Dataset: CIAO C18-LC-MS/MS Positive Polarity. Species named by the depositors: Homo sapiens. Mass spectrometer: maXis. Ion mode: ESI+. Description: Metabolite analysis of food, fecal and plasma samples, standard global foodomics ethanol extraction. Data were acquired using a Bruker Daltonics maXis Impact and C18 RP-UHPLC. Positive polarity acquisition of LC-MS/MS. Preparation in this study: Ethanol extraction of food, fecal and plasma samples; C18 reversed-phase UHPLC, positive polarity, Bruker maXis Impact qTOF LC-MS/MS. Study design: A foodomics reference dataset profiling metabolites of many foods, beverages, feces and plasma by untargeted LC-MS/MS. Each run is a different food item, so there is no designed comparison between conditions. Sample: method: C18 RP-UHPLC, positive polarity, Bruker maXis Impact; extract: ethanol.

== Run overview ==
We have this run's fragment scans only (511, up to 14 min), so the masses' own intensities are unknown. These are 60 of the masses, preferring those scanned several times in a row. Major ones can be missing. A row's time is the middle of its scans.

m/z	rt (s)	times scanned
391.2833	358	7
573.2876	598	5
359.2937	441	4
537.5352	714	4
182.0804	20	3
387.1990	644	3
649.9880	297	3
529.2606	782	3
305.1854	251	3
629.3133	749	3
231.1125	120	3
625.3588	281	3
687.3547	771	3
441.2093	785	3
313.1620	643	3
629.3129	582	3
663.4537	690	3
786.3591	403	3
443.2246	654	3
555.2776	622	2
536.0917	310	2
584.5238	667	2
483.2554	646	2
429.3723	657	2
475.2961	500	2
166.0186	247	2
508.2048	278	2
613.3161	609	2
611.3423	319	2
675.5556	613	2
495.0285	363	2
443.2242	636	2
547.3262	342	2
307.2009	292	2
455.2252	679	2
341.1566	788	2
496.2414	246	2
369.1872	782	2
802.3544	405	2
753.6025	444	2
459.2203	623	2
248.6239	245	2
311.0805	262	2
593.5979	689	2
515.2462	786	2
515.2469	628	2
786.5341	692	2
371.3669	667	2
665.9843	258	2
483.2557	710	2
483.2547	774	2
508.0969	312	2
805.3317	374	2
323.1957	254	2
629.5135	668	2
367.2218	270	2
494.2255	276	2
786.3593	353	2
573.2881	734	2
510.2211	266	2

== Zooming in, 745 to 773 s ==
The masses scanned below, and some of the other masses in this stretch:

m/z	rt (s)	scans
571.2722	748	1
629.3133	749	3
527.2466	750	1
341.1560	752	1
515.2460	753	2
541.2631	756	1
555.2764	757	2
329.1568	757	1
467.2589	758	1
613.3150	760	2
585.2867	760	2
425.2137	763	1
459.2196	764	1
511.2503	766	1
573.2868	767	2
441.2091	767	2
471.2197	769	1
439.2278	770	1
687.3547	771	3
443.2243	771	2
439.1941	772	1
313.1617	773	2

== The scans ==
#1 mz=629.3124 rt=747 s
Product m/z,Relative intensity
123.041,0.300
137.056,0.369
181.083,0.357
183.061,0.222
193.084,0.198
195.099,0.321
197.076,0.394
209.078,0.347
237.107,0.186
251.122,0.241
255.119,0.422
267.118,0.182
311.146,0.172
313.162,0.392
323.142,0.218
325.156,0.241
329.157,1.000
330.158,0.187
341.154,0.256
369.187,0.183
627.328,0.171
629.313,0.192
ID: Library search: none. Ranked ion formulas (unconfirmed): C29H50NaO13+, score 0.13.

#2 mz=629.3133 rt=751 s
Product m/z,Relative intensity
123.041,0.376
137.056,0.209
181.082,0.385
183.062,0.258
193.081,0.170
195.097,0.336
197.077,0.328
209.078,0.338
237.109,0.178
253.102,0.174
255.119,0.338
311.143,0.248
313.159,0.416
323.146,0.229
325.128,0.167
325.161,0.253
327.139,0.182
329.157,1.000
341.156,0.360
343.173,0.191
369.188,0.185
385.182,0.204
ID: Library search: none. Ranked ion formulas (unconfirmed): C29H50NaO13+, score 0.13.

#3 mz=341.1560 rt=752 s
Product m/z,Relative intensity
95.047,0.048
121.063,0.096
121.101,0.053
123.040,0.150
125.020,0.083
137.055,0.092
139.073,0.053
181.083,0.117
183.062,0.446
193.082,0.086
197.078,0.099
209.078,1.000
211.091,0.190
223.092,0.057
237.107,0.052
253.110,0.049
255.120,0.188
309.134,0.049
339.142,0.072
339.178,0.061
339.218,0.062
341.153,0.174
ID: Ion formula probably C15H26NaO7+. This ion alone may not settle the call. Estimated probability 0.64.
Peak formulas, by exact mass: 95.047 C6H7O+ | 121.063 C8H9O+ | 121.101 C9H13+ | 125.020 C4H6NaO3+ | 139.073 C8H11O2+ | 183.062 C7H12NaO4+ | 193.082 C9H14NaO3+ | 211.091 C9H16NaO4+ | 223.092 C10H16NaO4+ | 341.153 C15H26NaO7+ precursor

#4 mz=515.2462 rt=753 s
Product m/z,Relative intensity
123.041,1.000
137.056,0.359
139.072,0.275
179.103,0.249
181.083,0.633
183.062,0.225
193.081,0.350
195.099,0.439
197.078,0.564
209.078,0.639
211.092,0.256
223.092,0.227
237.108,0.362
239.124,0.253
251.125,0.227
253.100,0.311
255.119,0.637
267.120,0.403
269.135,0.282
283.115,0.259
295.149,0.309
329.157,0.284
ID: Ion formula probably C21H35N6O9+. This spectrum alone may not be enough to confirm it. Estimated probability 0.58.
Peak formulas, by exact mass: 179.103 C7H11N6+ | 211.092 C7H11N6O2+ | 223.092 C8H11N6O2+ | 269.135 C14H21O5+ | 329.157 C16H25O7+

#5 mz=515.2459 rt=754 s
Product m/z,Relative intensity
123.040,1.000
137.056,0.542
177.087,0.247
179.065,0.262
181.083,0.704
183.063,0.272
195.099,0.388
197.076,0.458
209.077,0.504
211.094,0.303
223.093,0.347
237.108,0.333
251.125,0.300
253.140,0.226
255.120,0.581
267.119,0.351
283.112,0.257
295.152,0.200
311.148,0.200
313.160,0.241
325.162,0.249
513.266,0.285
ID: Ion formula probably C21H35N6O9+. This spectrum alone may not be enough to confirm it. Estimated probability 0.67.
Peak formulas, by exact mass: 177.087 C7H9N6+ | 183.063 C9H11O4+ | 223.093 C8H11N6O2+ | 251.125 C14H19O4+ | 295.152 C16H23O5+ | 311.148 C16H23O6+

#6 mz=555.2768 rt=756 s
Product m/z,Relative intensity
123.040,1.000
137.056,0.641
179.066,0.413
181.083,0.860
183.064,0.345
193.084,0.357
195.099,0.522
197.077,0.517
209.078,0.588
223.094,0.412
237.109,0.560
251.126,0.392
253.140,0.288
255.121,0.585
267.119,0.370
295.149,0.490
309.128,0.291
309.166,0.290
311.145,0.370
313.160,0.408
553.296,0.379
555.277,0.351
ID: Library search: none. Ranked ion formulas (unconfirmed): C26H44NaO11+, score 0.13.

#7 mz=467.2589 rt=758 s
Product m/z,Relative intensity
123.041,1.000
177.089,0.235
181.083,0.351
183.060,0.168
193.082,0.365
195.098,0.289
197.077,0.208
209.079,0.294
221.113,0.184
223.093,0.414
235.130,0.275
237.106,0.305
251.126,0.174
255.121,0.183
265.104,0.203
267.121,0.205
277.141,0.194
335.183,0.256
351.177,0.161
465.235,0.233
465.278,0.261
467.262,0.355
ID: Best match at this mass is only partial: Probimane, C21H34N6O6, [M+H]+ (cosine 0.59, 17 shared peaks). Formula: undetermined.

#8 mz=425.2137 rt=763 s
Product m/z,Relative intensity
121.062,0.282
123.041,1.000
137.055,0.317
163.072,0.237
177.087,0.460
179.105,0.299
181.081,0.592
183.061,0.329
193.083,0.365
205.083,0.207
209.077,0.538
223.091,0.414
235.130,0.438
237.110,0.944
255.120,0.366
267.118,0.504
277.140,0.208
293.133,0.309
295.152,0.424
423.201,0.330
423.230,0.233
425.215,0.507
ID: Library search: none. Ranked ion formulas (unconfirmed): C20H34NaO8+, score 0.13.

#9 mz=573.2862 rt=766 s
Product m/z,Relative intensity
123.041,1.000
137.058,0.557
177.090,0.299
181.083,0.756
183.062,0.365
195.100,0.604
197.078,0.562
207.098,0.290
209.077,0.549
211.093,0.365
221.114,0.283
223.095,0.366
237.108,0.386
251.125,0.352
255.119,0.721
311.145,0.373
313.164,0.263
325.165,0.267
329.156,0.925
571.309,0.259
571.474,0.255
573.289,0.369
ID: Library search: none. Ranked ion formulas (unconfirmed): C26H46NaO12+, score 0.08.

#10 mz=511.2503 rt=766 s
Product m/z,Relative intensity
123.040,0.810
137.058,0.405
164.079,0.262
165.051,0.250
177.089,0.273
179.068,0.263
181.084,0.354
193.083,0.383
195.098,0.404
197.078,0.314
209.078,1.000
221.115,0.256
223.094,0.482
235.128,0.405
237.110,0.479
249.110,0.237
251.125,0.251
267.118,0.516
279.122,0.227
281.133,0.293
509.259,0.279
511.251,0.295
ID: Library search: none. Ranked ion formulas (unconfirmed): C24H40NaO10+, score 0.14.

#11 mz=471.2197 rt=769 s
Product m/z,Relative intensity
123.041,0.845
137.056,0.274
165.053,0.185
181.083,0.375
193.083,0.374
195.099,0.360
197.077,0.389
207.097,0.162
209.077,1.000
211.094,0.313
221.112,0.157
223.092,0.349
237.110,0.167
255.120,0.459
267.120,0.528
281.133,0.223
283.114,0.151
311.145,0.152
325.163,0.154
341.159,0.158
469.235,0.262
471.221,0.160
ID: Ion formula probably C21H36NaO10+. This ion alone may not settle the call. Estimated probability 0.74.
Peak formulas, by exact mass: 165.053 C9H9O3+ | 193.083 C9H14NaO3+ | 207.097 C10H16NaO3+ | 211.094 C11H15O4+ | 221.112 C11H18NaO3+ | 223.092 C10H16NaO4+ | 281.133 C13H22NaO5+ | 325.163 C17H25O6+ | 471.221 C21H36NaO10+ precursor

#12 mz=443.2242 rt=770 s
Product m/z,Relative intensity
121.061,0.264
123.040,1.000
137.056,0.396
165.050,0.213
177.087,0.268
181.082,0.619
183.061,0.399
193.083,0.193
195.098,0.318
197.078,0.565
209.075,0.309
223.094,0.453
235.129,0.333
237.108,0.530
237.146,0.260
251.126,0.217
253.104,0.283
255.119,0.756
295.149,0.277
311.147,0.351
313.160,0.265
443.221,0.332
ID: Ion formula probably C20H36NaO9+. This ion alone may not settle the call. Estimated probability 0.77.
Peak formulas, by exact mass: 121.061 C6H10NaO+ | 165.050 C7H10NaO3+ | 177.087 C9H14NaO2+ | 183.061 C7H12NaO4+ | 235.129 C12H20NaO3+ | 237.146 C14H21O3+ | 253.104 C11H18NaO5+ | 295.149 C14H24NaO5+ | 443.221 C20H36NaO9+ precursor

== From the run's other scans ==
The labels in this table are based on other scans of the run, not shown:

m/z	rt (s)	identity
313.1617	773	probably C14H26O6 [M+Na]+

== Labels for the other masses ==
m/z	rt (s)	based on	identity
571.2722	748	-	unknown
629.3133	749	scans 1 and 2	unknown
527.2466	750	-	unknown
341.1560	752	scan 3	tentatively C15H26NaO7+
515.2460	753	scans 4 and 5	tentatively C21H35N6O9+
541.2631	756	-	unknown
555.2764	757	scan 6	unknown
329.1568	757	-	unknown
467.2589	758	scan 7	unknown
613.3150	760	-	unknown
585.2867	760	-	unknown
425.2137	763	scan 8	unknown
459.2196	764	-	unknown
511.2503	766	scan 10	unknown
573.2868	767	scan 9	unknown
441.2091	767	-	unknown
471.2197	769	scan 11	tentatively C21H36NaO10+
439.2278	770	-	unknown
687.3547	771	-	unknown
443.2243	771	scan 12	tentatively C20H36NaO9+
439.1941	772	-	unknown